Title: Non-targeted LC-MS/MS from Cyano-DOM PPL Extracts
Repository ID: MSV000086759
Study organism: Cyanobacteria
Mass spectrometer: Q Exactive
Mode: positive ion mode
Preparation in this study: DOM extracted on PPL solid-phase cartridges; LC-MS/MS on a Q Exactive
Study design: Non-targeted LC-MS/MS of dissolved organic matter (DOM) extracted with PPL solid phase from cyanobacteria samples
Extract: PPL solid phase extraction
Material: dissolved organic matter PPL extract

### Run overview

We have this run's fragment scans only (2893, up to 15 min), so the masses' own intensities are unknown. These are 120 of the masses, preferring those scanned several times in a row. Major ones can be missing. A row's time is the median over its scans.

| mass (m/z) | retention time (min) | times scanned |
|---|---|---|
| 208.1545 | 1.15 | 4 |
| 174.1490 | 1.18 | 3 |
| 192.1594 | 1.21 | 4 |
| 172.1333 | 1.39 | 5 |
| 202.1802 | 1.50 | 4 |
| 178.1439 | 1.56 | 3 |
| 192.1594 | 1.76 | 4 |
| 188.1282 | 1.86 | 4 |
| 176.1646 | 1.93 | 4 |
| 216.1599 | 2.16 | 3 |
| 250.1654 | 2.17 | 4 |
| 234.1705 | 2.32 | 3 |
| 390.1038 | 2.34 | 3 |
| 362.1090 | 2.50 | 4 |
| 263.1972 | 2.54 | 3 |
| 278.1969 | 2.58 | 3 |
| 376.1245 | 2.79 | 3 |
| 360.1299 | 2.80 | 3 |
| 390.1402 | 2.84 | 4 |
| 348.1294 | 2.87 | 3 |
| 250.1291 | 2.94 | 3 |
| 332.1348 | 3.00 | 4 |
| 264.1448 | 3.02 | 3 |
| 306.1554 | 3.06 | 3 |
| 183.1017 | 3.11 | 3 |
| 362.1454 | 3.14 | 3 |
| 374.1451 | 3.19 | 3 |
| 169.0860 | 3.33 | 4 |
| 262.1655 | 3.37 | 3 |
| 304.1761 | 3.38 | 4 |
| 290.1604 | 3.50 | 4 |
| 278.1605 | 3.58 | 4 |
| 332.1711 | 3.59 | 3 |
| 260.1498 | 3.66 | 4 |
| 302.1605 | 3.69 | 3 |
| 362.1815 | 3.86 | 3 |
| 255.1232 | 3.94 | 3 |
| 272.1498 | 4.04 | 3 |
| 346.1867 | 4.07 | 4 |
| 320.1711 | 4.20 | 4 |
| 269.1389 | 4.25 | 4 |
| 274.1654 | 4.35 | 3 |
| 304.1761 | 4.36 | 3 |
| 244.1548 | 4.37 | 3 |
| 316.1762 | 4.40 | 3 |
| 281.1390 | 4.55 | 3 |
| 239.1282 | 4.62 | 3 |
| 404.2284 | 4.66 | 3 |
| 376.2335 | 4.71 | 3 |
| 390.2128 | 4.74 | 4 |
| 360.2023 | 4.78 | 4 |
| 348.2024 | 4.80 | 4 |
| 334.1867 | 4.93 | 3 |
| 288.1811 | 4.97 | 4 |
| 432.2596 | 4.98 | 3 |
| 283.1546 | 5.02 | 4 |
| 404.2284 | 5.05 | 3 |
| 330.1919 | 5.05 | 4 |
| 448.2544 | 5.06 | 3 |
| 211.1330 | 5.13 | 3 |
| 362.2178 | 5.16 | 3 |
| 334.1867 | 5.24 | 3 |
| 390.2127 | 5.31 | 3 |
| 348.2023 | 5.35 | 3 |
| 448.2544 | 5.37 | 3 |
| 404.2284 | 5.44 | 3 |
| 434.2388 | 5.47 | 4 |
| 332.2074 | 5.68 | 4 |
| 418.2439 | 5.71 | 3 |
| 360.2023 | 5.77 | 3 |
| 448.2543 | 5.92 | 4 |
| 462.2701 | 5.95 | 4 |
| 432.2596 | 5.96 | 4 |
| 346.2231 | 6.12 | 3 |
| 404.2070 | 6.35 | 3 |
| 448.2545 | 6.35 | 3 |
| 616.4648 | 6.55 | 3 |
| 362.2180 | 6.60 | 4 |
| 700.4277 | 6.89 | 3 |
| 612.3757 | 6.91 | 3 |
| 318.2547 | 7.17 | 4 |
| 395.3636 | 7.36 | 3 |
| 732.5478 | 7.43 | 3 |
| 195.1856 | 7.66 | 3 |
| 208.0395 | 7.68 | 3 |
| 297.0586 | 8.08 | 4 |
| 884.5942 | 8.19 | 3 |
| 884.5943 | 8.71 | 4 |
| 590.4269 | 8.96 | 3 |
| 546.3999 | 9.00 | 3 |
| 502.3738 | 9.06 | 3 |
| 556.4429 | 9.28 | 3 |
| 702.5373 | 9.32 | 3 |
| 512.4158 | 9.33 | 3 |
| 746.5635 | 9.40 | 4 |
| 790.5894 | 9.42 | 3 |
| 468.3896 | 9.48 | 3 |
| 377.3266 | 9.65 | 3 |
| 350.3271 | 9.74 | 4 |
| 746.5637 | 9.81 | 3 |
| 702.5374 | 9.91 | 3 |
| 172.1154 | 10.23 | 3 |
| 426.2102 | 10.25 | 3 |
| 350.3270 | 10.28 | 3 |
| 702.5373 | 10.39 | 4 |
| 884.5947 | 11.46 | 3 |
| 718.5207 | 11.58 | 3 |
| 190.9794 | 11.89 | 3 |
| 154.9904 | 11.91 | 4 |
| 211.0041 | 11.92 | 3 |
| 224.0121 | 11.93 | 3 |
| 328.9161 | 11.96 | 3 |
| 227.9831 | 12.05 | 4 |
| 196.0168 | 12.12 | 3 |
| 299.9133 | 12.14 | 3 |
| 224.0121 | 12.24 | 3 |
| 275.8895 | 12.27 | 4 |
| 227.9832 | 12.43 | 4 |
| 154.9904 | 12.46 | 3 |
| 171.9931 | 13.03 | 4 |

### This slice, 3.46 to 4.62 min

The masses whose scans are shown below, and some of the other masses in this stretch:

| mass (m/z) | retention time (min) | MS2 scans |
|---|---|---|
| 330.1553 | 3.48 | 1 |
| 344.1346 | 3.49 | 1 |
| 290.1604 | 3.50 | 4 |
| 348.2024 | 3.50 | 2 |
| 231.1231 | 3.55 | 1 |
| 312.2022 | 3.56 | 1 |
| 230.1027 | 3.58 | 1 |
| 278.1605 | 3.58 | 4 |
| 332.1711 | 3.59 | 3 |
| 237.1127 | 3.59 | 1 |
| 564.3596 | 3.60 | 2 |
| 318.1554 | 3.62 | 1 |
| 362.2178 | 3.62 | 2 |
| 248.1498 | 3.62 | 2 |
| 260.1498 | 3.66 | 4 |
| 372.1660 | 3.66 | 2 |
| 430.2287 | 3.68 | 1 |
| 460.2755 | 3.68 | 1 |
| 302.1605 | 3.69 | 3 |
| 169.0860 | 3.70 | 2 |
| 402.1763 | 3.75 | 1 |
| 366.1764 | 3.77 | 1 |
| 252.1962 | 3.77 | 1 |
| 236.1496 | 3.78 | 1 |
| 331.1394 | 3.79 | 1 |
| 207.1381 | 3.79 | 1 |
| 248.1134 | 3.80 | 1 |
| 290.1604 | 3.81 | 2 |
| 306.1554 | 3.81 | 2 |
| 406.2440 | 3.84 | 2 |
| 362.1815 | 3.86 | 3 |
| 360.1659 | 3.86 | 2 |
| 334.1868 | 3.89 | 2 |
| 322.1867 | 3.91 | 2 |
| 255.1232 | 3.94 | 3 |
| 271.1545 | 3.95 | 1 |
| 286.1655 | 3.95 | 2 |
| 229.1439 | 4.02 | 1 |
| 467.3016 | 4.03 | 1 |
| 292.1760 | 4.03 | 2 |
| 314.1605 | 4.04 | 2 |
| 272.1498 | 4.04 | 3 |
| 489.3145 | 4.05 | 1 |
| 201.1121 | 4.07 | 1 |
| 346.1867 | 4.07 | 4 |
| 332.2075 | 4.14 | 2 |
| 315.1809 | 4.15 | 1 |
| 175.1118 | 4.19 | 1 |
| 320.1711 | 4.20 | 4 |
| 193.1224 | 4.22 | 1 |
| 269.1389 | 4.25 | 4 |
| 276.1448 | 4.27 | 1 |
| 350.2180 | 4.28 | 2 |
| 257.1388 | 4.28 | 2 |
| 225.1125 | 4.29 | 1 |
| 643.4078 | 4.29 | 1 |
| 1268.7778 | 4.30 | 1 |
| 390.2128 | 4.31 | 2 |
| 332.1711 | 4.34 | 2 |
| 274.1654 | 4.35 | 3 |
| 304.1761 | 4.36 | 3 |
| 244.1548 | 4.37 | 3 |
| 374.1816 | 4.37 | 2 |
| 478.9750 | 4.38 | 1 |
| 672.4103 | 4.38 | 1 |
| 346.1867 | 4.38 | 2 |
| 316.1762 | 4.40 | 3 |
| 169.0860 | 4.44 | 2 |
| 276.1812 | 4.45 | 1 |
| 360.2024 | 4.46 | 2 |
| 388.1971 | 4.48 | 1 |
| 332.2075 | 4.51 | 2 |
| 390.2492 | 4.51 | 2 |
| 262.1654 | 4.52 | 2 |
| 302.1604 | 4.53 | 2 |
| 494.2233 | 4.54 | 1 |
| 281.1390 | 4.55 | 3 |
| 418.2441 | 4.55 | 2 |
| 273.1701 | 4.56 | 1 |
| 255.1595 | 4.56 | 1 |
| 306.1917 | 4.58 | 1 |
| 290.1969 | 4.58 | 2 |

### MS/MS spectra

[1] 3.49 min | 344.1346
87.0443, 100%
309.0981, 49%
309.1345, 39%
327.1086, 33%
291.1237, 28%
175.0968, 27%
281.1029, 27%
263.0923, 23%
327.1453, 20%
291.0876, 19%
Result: C15H22NO8+; most likely C15H18O8 as [M+NH4]+. No structure assigned. Estimated probability 0.94.
Peak formulas, by exact mass:
- m/z 87.0443 C4H7O2+
- m/z 175.0968 C8H15O4+
- m/z 263.0923 C14H15O5+
- m/z 281.1029 C14H17O6+ (CH5NO2 lost)
- m/z 291.0876 C15H15O6+ (2 H2O + NH3 lost)
- m/z 309.0981 C15H17O7+ (H2O + NH3 lost)
- m/z 327.1086 C15H19O8+ (NH3 lost)

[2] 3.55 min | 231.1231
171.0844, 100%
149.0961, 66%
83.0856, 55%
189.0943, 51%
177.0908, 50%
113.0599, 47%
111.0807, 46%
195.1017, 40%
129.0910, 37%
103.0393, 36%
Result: Best ion formula, uncertain: C11H19O5+. Estimated probability 0.69.
Peak formulas, by exact mass:
- m/z 83.0856 C6H11+
- m/z 103.0393 C4H7O3+
- m/z 111.0807 C7H11O+
- m/z 113.0599 C6H9O2+
- m/z 129.0910 C7H13O2+
- m/z 149.0961 C10H13O+
- m/z 177.0908 C11H13O2+ (3 H2O lost)
- m/z 195.1017 C11H15O3+ (2 H2O lost)

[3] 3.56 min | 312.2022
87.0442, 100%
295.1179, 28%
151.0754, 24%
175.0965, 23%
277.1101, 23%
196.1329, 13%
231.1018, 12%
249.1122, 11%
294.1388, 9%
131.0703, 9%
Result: C13H30NO7+; most likely C13H26O7 as [M+NH4]+. No structure assigned. Estimated probability 0.94.
Peak formulas, by exact mass:
- m/z 87.0442 C4H7O2+
- m/z 131.0703 C6H11O3+
- m/z 151.0754 C9H11O2+
- m/z 196.1329 C11H18NO2+

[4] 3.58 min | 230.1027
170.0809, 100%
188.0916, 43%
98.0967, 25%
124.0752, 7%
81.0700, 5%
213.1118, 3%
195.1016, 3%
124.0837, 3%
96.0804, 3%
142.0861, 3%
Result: Best ion formula, uncertain: C10H16NO5+. Another ion of the same compound would help confirm this. Estimated probability 0.88.
Peak formulas, by exact mass:
- m/z 81.0700 C6H9+
- m/z 170.0809 C8H12NO3+ (C2H4O2 lost)
- m/z 188.0916 C8H14NO4+ (C2H2O lost)

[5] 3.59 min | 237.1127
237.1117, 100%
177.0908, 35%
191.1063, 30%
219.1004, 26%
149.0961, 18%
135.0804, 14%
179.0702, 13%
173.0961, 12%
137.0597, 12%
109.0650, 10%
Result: Composition C13H17O4+; not identified further. Estimated probability 1.00.
Peak formulas, by exact mass:
- m/z 109.0650 C7H9O+
- m/z 135.0804 C9H11O+
- m/z 137.0597 C8H9O2+
- m/z 149.0961 C10H13O+ (C3H4O3 lost)
- m/z 173.0961 C12H13O+ (CH2O2 + H2O lost)
- m/z 177.0908 C11H13O2+ (C2H4O2 lost)
- m/z 179.0702 C10H11O3+ (C3H6O lost)
- m/z 191.1063 C12H15O2+ (CH2O2 lost)
- m/z 237.1117 precursor

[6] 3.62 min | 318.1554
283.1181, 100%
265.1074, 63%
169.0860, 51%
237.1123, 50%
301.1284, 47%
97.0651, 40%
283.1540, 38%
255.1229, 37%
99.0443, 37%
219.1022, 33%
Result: Composition C14H24NO7+; not identified further. May be an in-source fragment. Estimated probability 1.00.
Peak formulas, by exact mass:
- m/z 97.0651 C6H9O+
- m/z 99.0443 C5H7O2+
- m/z 169.0860 C9H13O3+
- m/z 219.1022 C13H15O3+
- m/z 237.1123 C13H17O4+
- m/z 255.1229 C13H19O5+ (CH5NO2 lost)
- m/z 265.1074 C14H17O5+ (2 H2O + NH3 lost)
- m/z 283.1181 C14H19O6+ (H2O + NH3 lost)
- m/z 301.1284 C14H21O7+ (NH3 lost)

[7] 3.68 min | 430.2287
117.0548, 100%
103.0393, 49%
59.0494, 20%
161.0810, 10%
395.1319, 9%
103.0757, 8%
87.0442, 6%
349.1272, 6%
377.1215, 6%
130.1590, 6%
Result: C17H36NO11+; most likely C17H32O11 as [M+NH4]+. No structure assigned. Estimated probability 0.97. Likely class: Carboxylic acids and derivatives.
Peak formulas, by exact mass:
- m/z 59.0494 C3H7O+
- m/z 87.0442 C4H7O2+
- m/z 103.0393 C4H7O3+
- m/z 103.0757 C5H11O2+
- m/z 117.0548 C5H9O3+
- m/z 161.0810 C7H13O4+
Structure candidates for C17H32O11 [M+NH4]+, most likely first:
- 0.44 COC(=O)COCCOCCOCCOCCOCCOCCOCC(=O)O
- 0.56 none of these

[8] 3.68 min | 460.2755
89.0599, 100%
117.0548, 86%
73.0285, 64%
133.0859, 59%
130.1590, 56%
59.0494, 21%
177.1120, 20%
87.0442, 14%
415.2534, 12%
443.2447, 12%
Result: Composition C19H42NO11+; not identified further. Estimated probability 0.99.
Peak formulas, by exact mass:
- m/z 59.0494 C3H7O+
- m/z 73.0285 C3H5O2+
- m/z 87.0442 C4H7O2+
- m/z 89.0599 C4H9O2+
- m/z 117.0548 C5H9O3+
- m/z 133.0859 C6H13O3+
- m/z 177.1120 C8H17O4+
- m/z 415.2534 C18H39O10+ (CH3NO lost)

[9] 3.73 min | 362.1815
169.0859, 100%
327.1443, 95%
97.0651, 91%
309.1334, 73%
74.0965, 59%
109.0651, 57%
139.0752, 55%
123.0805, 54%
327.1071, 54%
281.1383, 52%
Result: Composition C16H28NO8+; not identified further. Estimated probability 0.98.
Peak formulas, by exact mass:
- m/z 97.0651 C6H9O+
- m/z 109.0651 C7H9O+
- m/z 123.0805 C8H11O+
- m/z 139.0752 C8H11O2+
- m/z 169.0859 C9H13O3+
- m/z 281.1383 C15H21O5+
- m/z 309.1334 C16H21O6+ (2 H2O + NH3 lost)
- m/z 327.1443 C16H23O7+ (H2O + NH3 lost)

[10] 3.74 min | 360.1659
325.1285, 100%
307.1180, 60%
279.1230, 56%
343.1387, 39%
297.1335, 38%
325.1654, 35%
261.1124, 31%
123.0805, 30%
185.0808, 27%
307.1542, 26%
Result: Composition C16H26NO8+; not identified further. Estimated probability 1.00.
Peak formulas, by exact mass:
- m/z 123.0805 C8H11O+
- m/z 185.0808 C9H13O4+
- m/z 261.1124 C15H17O4+
- m/z 279.1230 C15H19O5+
- m/z 297.1335 C15H21O6+ (CH5NO2 lost)
- m/z 307.1180 C16H19O6+ (2 H2O + NH3 lost)
- m/z 325.1285 C16H21O7+ (H2O + NH3 lost)
- m/z 343.1387 C16H23O8+ (NH3 lost)

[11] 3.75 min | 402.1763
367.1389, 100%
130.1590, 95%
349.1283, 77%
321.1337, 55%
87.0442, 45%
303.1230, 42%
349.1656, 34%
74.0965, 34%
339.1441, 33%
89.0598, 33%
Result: Composition C18H28NO9+; not identified further. Estimated probability 1.00.
Peak formulas, by exact mass:
- m/z 87.0442 C4H7O2+
- m/z 89.0598 C4H9O2+
- m/z 303.1230 C17H19O5+
- m/z 321.1337 C17H21O6+
- m/z 339.1441 C17H23O7+ (CH5NO2 lost)
- m/z 349.1283 C18H21O7+ (2 H2O + NH3 lost)
- m/z 367.1389 C18H23O8+ (H2O + NH3 lost)

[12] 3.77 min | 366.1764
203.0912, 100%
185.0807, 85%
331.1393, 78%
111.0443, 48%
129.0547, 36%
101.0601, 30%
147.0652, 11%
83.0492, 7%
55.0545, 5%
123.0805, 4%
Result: C15H28NO9+; most likely C15H24O9 as [M+NH4]+. No structure assigned. Estimated probability 0.99.
Peak formulas, by exact mass:
- m/z 55.0545 C4H7+
- m/z 83.0492 C5H7O+
- m/z 101.0601 C5H9O2+
- m/z 111.0443 C6H7O2+
- m/z 129.0547 C6H9O3+
- m/z 147.0652 C6H11O4+
- m/z 185.0807 C9H13O4+
- m/z 203.0912 C9H15O5+
- m/z 331.1393 C15H23O8+ (H2O + NH3 lost)
Structure candidates for C15H24O9 [M+NH4]+, most likely first:
- 0.30 O=C(O)CCCCC(=O)OCC(CO)OC(=O)CCCCC(=O)O
- 0.10 O=C(O)CCCCC(=O)OCC(O)COC(=O)CCCCC(=O)O (in silico)
- 0.60 none of these

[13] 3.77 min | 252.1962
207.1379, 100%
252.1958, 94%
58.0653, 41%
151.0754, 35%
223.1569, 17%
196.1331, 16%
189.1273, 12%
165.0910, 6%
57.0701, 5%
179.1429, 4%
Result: Composition C15H26NO2+; not identified further. Estimated probability 0.99.
Peak formulas, by exact mass:
- m/z 57.0701 C4H9+
- m/z 58.0653 C3H8N+
- m/z 151.0754 C9H11O2+
- m/z 165.0910 C10H13O2+ (C5H13N lost)
- m/z 189.1273 C13H17O+
- m/z 196.1331 C11H18NO2+ (C4H8 lost)
- m/z 207.1379 C13H19O2+ (C2H7N lost)
- m/z 223.1569 C13H21NO2+•
- m/z 252.1958 precursor

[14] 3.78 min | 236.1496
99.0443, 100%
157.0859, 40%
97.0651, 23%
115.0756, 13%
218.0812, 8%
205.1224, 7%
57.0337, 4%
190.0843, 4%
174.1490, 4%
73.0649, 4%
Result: C10H22NO5+; most likely C10H18O5 as [M+NH4]+. No structure assigned. Estimated probability 0.93.
Peak formulas, by exact mass:
- m/z 57.0337 C3H5O+
- m/z 97.0651 C6H9O+
- m/z 99.0443 C5H7O2+
- m/z 115.0756 C6H11O2+
- m/z 157.0859 C8H13O3+

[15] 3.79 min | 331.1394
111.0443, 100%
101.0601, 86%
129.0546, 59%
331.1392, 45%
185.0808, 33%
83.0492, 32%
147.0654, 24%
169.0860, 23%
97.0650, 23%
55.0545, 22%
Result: Elutes with scan 12, and the two masses fit one molecule, C15H24O9, as [M+NH4]+ there and [M+H-H2O]+ here. So this ion is probably C15H23O8+.
Peak formulas, by exact mass:
- m/z 55.0545 C4H7+
- m/z 83.0492 C5H7O+
- m/z 97.0650 C6H9O+
- m/z 101.0601 C5H9O2+
- m/z 111.0443 C6H7O2+
- m/z 129.0546 C6H9O3+
- m/z 147.0654 C6H11O4+
- m/z 169.0860 C9H13O3+
- m/z 185.0808 C9H13O4+
- m/z 331.1392 precursor

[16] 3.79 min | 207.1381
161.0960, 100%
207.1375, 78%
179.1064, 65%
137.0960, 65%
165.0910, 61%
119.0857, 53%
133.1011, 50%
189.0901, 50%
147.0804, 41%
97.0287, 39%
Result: Composition C13H19O2+; not identified further. Estimated probability 0.99.
Peak formulas, by exact mass:
- m/z 97.0287 C5H5O2+
- m/z 119.0857 C9H11+ (C4H8O2 lost)
- m/z 133.1011 C10H13+ (C3H6O2 lost)
- m/z 137.0960 C9H13O+ (C4H6O lost)
- m/z 147.0804 C10H11O+ (C3H8O lost)
- m/z 161.0960 C11H13O+ (C2H6O lost)
- m/z 165.0910 C10H13O2+ (C3H6 lost)
- m/z 179.1064 C11H15O2+ (C2H4 lost)
- m/z 207.1375 precursor

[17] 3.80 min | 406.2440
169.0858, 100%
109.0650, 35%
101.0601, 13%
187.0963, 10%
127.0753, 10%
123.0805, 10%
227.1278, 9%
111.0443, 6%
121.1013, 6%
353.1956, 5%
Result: C19H36NO8+; most likely C19H32O8 as [M+NH4]+. No structure assigned. Estimated probability 0.98.
Peak formulas, by exact mass:
- m/z 101.0601 C5H9O2+
- m/z 109.0650 C7H9O+
- m/z 111.0443 C6H7O2+
- m/z 121.1013 C9H13+
- m/z 123.0805 C8H11O+
- m/z 127.0753 C7H11O2+
- m/z 169.0858 C9H13O3+
- m/z 187.0963 C9H15O4+
- m/z 227.1278 C12H19O4+
- m/z 353.1956 C19H29O6+ (2 H2O + NH3 lost)

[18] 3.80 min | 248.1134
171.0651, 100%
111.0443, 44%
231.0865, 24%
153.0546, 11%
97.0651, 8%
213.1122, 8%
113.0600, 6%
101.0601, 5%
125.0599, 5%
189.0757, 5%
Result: C10H18NO6+; most likely C10H14O6 as [M+NH4]+. No structure assigned. Estimated probability 0.99.
Peak formulas, by exact mass:
- m/z 97.0651 C6H9O+
- m/z 101.0601 C5H9O2+
- m/z 111.0443 C6H7O2+
- m/z 113.0600 C6H9O2+
- m/z 125.0599 C7H9O2+
- m/z 153.0546 C8H9O3+
- m/z 171.0651 C8H11O4+ (C2H7NO2 lost)
- m/z 189.0757 C8H13O5+ (C2H5NO lost)
- m/z 231.0865 C10H15O6+ (NH3 lost)

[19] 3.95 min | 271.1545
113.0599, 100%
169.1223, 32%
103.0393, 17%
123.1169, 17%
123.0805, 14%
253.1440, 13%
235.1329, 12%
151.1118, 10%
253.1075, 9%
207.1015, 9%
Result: Composition C14H23O5+; not identified further. Estimated probability 1.00.
Peak formulas, by exact mass:
- m/z 103.0393 C4H7O3+
- m/z 113.0599 C6H9O2+
- m/z 123.0805 C8H11O+
- m/z 123.1169 C9H15+
- m/z 151.1118 C10H15O+
- m/z 169.1223 C10H17O2+
- m/z 207.1015 C12H15O3+
- m/z 235.1329 C14H19O3+ (2 H2O lost)
- m/z 253.1440 C14H21O4+ (H2O lost)

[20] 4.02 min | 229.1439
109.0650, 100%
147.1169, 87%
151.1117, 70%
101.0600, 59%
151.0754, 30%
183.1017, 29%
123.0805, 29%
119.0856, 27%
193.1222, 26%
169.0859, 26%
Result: C12H21O4+; most likely C12H20O4 as [M+H]+. No structure assigned. Estimated probability 0.96.
Peak formulas, by exact mass:
- m/z 101.0600 C5H9O2+
- m/z 109.0650 C7H9O+
- m/z 119.0856 C9H11+
- m/z 123.0805 C8H11O+
- m/z 147.1169 C11H15+
- m/z 151.0754 C9H11O2+
- m/z 151.1117 C10H15O+ (C2H6O3 lost)
- m/z 169.0859 C9H13O3+ (C3H8O lost)
- m/z 183.1017 C10H15O3+ (C2H6O lost)
- m/z 193.1222 C12H17O2+ (2 H2O lost)

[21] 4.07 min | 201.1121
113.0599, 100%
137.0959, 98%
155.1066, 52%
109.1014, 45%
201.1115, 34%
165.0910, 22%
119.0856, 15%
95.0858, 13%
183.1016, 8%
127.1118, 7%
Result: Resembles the [M+H-H2O]+ spectrum of Sebacic acid (O=C(O)CCCCCCCCC(=O)O, m/z 185.1172); the precursor differs by +O. That gives C10H17O4+. Treat the relationship as a lead only.
Peak formulas, by exact mass:
- m/z 95.0858 C7H11+
- m/z 113.0599 C6H9O2+ (C4H8O2 lost)
- m/z 119.0856 C9H11+
- m/z 127.1118 C8H15O+ (C2H2O3 lost)
- m/z 137.0959 C9H13O+ (CH2O2 + H2O lost)
- m/z 155.1066 C9H15O2+ (CH2O2 lost)
- m/z 165.0910 C10H13O2+ (2 H2O lost)
- m/z 183.1016 C10H15O3+ (H2O lost)
- m/z 201.1115 precursor

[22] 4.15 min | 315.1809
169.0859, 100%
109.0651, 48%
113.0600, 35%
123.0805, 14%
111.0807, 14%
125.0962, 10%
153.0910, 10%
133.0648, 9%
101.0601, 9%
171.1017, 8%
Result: Composition C16H27O6+; not identified further. Estimated probability 0.91.
Peak formulas, by exact mass:
- m/z 101.0601 C5H9O2+
- m/z 109.0651 C7H9O+
- m/z 111.0807 C7H11O+
- m/z 113.0600 C6H9O2+
- m/z 123.0805 C8H11O+
- m/z 125.0962 C8H13O+
- m/z 133.0648 C9H9O+
- m/z 153.0910 C9H13O2+
- m/z 169.0859 C9H13O3+
- m/z 171.1017 C9H15O3+

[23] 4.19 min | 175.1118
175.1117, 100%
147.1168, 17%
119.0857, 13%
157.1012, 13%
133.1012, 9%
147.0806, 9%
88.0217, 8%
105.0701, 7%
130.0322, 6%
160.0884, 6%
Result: Composition C12H15O+; not identified further. Estimated probability 1.00.
Peak formulas, by exact mass:
- m/z 105.0701 C8H9+ (C4H6O lost)
- m/z 119.0857 C9H11+ (C3H4O lost)
- m/z 133.1012 C10H13+ (C2H2O lost)
- m/z 147.0806 C10H11O+ (C2H4 lost)
- m/z 147.1168 C11H15+ (CO lost)
- m/z 157.1012 C12H13+ (H2O lost)
- m/z 160.0884 C11H12O+•
- m/z 175.1117 precursor

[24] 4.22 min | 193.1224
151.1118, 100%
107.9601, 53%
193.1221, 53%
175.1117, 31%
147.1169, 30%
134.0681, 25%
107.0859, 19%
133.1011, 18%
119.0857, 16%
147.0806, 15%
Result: Composition C12H17O2+; not identified further. Estimated probability 1.00.
Peak formulas, by exact mass:
- m/z 107.0859 C8H11+ (C4H6O2 lost)
- m/z 119.0857 C9H11+ (C3H6O2 lost)
- m/z 133.1011 C10H13+ (C2H4O2 lost)
- m/z 147.0806 C10H11O+ (C2H6O lost)
- m/z 147.1169 C11H15+ (CH2O2 lost)
- m/z 151.1118 C10H15O+ (C2H2O lost)
- m/z 175.1117 C12H15O+ (H2O lost)
- m/z 193.1221 precursor

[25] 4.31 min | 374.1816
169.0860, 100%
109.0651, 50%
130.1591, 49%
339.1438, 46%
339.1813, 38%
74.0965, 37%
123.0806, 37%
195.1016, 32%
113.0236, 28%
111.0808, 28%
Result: Composition C17H28NO8+; not identified further. Estimated probability 0.99.
Peak formulas, by exact mass:
- m/z 109.0651 C7H9O+
- m/z 111.0808 C7H11O+
- m/z 113.0236 C5H5O3+
- m/z 123.0806 C8H11O+
- m/z 169.0860 C9H13O3+
- m/z 195.1016 C11H15O3+
- m/z 339.1438 C17H23O7+ (H2O + NH3 lost)

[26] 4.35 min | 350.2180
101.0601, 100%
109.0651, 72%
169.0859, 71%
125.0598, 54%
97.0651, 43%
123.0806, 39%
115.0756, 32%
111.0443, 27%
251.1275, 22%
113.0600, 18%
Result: C16H32NO7+; most likely C16H28O7 as [M+NH4]+. No structure assigned. Estimated probability 0.93.
Peak formulas, by exact mass:
- m/z 97.0651 C6H9O+
- m/z 101.0601 C5H9O2+
- m/z 109.0651 C7H9O+
- m/z 111.0443 C6H7O2+
- m/z 113.0600 C6H9O2+
- m/z 115.0756 C6H11O2+
- m/z 123.0806 C8H11O+
- m/z 125.0598 C7H9O2+
- m/z 169.0859 C9H13O3+
- m/z 251.1275 C14H19O4+

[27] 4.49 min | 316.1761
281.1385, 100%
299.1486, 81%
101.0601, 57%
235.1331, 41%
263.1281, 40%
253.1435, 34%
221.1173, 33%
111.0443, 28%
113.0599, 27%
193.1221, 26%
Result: Composition C15H26NO6+; not identified further. Estimated probability 1.00.
Peak formulas, by exact mass:
- m/z 101.0601 C5H9O2+
- m/z 111.0443 C6H7O2+
- m/z 113.0599 C6H9O2+
- m/z 193.1221 C12H17O2+
- m/z 221.1173 C13H17O3+
- m/z 235.1331 C14H19O3+
- m/z 253.1435 C14H21O4+ (CH5NO2 lost)
- m/z 263.1281 C15H19O4+ (2 H2O + NH3 lost)
- m/z 281.1385 C15H21O5+ (H2O + NH3 lost)
- m/z 299.1486 C15H23O6+ (NH3 lost)

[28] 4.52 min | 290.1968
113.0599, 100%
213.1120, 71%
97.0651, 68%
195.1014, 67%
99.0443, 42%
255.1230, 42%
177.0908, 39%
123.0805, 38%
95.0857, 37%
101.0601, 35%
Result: C14H28NO5+; most likely C14H24O5 as [M+NH4]+. No structure assigned. Estimated probability 0.91.
Peak formulas, by exact mass:
- m/z 95.0857 C7H11+
- m/z 97.0651 C6H9O+
- m/z 99.0443 C5H7O2+
- m/z 101.0601 C5H9O2+
- m/z 113.0599 C6H9O2+
- m/z 123.0805 C8H11O+
- m/z 177.0908 C11H13O2+
- m/z 195.1014 C11H15O3+
- m/z 213.1120 C11H17O4+

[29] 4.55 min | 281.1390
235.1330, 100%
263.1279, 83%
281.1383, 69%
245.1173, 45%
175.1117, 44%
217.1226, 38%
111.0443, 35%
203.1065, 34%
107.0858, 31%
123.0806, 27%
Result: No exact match. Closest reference: artemisinin, CC1CCC2C(C)C(=O)OC3OC4(C)CCC1C32OO4 ([M+H-H2O]+ 265.1434), shifted by +15.9949 (+O). Ion formula C15H21O5+. Treat the relationship as a lead only.
Peak formulas, by exact mass:
- m/z 107.0858 C8H11+
- m/z 111.0443 C6H7O2+
- m/z 123.0806 C8H11O+
- m/z 175.1117 C12H15O+
- m/z 203.1065 C13H15O2+ (C2H6O3 lost)
- m/z 217.1226 C14H17O2+ (CH2O2 + H2O lost)
- m/z 235.1330 C14H19O3+ (CH2O2 lost)
- m/z 245.1173 C15H17O3+ (2 H2O lost)
- m/z 263.1279 C15H19O4+ (H2O lost)
- m/z 281.1383 precursor

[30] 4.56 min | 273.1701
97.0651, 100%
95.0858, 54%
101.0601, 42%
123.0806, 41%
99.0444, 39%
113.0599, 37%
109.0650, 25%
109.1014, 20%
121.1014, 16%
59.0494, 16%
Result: Comes out with scan 28, and together they fit one molecule, C14H24O5, as [M+NH4]+ there and [M+H]+ here. The ion is then C14H25O5+.
Peak formulas, by exact mass:
- m/z 59.0494 C3H7O+
- m/z 95.0858 C7H11+
- m/z 97.0651 C6H9O+
- m/z 99.0444 C5H7O2+
- m/z 101.0601 C5H9O2+
- m/z 109.0650 C7H9O+
- m/z 109.1014 C8H13+
- m/z 113.0599 C6H9O2+
- m/z 121.1014 C9H13+
- m/z 123.0806 C8H11O+

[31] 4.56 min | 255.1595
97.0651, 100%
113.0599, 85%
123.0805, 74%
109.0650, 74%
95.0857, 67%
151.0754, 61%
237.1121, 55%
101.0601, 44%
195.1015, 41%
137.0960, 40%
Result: Appears at about the same time as scan 28, and the two masses fit one molecule, C14H24O5, as [M+NH4]+ there and [M+H-H2O]+ here. So this ion is probably C14H23O4+.
Peak formulas, by exact mass:
- m/z 95.0857 C7H11+
- m/z 97.0651 C6H9O+
- m/z 101.0601 C5H9O2+
- m/z 109.0650 C7H9O+
- m/z 113.0599 C6H9O2+
- m/z 123.0805 C8H11O+
- m/z 137.0960 C9H13O+
- m/z 151.0754 C9H11O2+
- m/z 195.1015 C11H15O3+ (C3H8O lost)

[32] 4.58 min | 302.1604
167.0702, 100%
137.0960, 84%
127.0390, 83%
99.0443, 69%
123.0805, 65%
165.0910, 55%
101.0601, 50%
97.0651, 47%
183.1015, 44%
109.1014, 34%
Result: C14H24NO6+; most likely C14H20O6 as [M+NH4]+. No structure assigned. Estimated probability 0.99.
Peak formulas, by exact mass:
- m/z 97.0651 C6H9O+
- m/z 99.0443 C5H7O2+
- m/z 101.0601 C5H9O2+
- m/z 109.1014 C8H13+
- m/z 123.0805 C8H11O+
- m/z 127.0390 C6H7O3+
- m/z 137.0960 C9H13O+
- m/z 165.0910 C10H13O2+
- m/z 167.0702 C9H11O3+
- m/z 183.1015 C10H15O3+

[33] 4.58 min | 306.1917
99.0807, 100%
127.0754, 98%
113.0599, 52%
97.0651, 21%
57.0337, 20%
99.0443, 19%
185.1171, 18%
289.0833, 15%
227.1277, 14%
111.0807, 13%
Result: C14H28NO6+; most likely C14H24O6 as [M+NH4]+. No structure assigned. Estimated probability 0.95.
Peak formulas, by exact mass:
- m/z 57.0337 C3H5O+
- m/z 97.0651 C6H9O+
- m/z 99.0443 C5H7O2+
- m/z 99.0807 C6H11O+
- m/z 111.0807 C7H11O+
- m/z 113.0599 C6H9O2+
- m/z 127.0754 C7H11O2+
- m/z 185.1171 C10H17O3+
- m/z 227.1277 C12H19O4+

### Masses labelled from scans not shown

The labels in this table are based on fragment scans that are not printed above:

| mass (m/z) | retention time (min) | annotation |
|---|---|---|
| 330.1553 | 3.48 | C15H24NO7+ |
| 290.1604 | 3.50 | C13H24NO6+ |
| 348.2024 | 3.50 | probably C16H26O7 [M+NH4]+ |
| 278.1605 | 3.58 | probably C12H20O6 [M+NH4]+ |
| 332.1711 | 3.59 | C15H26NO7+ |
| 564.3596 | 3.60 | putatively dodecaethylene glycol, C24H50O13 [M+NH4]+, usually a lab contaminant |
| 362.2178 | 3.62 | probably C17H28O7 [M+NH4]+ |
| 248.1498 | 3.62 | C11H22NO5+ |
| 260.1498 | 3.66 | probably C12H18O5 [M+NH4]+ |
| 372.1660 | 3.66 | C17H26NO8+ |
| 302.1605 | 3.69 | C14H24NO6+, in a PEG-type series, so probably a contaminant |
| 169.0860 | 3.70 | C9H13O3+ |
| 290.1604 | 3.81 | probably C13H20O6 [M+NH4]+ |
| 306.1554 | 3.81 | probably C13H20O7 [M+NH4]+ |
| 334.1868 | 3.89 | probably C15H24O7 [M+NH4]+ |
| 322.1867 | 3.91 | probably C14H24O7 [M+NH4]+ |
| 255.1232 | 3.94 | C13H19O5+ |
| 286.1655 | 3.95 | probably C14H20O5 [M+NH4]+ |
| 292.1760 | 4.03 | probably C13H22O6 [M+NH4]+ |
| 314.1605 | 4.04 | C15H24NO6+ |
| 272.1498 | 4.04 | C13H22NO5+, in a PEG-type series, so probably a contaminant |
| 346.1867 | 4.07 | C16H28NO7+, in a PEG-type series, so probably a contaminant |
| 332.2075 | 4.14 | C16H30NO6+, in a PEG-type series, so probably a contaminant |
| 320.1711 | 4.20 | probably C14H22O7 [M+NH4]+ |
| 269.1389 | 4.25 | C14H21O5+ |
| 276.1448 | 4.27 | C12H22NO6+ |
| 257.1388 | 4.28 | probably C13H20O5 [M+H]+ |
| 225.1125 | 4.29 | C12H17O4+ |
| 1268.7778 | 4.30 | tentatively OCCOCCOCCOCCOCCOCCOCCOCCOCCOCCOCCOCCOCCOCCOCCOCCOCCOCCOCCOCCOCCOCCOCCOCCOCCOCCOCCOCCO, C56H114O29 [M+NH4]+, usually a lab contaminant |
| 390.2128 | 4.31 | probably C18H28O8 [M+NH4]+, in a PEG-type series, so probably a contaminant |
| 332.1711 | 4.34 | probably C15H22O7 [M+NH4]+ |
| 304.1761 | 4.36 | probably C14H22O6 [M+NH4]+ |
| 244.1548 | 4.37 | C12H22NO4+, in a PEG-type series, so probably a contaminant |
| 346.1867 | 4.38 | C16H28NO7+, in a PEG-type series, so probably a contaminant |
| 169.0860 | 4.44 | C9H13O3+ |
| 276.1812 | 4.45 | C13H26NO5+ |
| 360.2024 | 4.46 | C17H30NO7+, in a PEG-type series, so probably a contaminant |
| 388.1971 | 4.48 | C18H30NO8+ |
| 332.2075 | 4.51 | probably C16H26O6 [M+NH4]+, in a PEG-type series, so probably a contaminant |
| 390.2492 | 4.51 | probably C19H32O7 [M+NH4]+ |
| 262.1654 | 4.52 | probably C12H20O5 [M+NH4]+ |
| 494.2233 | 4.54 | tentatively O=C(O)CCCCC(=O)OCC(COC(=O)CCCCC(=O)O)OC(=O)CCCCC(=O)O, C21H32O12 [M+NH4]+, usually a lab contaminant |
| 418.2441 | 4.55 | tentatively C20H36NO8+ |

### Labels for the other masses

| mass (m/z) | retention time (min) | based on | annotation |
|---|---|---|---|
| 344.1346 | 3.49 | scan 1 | probably C15H18O8 [M+NH4]+ |
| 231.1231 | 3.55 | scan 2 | tentatively C11H19O5+ |
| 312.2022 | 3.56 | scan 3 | probably C13H26O7 [M+NH4]+ |
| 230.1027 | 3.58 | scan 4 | tentatively C10H16NO5+ |
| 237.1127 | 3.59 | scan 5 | C13H17O4+ |
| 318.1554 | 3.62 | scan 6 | C14H24NO7+ |
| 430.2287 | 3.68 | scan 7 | probably C17H32O11 [M+NH4]+ |
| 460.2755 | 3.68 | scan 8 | C19H42NO11+, in a PEG-type series, so probably a contaminant |
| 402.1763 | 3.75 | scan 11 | C18H28NO9+ |
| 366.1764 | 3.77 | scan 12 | probably C15H24O9 [M+NH4]+ |
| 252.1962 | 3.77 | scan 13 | C15H26NO2+ |
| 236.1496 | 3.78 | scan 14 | probably C10H18O5 [M+NH4]+ |
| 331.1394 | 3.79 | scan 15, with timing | probably [M+H-H2O]+ of the molecule that gives 366.1764 (C15H24O9) |
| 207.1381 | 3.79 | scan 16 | C13H19O2+ |
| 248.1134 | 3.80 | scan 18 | probably C10H14O6 [M+NH4]+ |
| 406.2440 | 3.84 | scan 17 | probably C19H32O8 [M+NH4]+ |
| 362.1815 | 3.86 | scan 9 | C16H28NO8+ |
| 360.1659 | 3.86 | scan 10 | C16H26NO8+ |
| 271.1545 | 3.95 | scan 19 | C14H23O5+ |
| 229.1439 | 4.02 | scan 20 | probably C12H20O4 [M+H]+ |
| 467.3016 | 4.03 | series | likely a PEG-type polymer or detergent, in a series with steps of C2H4O |
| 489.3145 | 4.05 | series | likely a PEG-type polymer or detergent, in a series with steps of C2H4O |
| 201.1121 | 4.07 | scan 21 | C10H17O4+ |
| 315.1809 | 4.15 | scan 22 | C16H27O6+ |
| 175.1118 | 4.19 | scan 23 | C12H15O+ |
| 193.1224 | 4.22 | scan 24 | C12H17O2+ |
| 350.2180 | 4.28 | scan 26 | probably C16H28O7 [M+NH4]+ |
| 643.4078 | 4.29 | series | likely a PEG-type polymer or detergent, in a series with steps of C2H4O |
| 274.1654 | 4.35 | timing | probably [M+NH4]+ of the molecule that gives 257.1388 (C13H20O5) |
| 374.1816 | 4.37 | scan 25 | C17H28NO8+ |
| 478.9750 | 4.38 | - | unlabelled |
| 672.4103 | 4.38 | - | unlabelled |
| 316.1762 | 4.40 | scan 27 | C15H26NO6+, in a PEG-type series, so probably a contaminant |
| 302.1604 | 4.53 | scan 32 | probably C14H20O6 [M+NH4]+, in a PEG-type series, so probably a contaminant |
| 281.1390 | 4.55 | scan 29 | C15H21O5+ |
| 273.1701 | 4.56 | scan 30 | probably C14H24O5 [M+H]+ |
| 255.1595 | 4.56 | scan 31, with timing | probably [M+H-H2O]+ of the molecule that gives 273.1701 (C14H24O5) |
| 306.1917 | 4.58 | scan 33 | probably C14H24O6 [M+NH4]+ |
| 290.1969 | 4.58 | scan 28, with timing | probably [M+NH4]+ of the molecule that gives 273.1701 (C14H24O5) |

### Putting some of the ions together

- At 3.77 min, 2 masses probably come from one molecule, C15H24O9: 366.1764 [M+NH4]+ and 331.1394 [M+H-H2O]+.
- At 4.28 min, 2 masses probably come from one molecule, C13H20O5: 257.1388 [M+H]+ and 274.1654 [M+NH4]+.
- At 4.56 min, 3 masses probably come from one molecule, C14H24O5: 273.1701 [M+H]+, 290.1969 [M+NH4]+ and 255.1595 [M+H-H2O]+.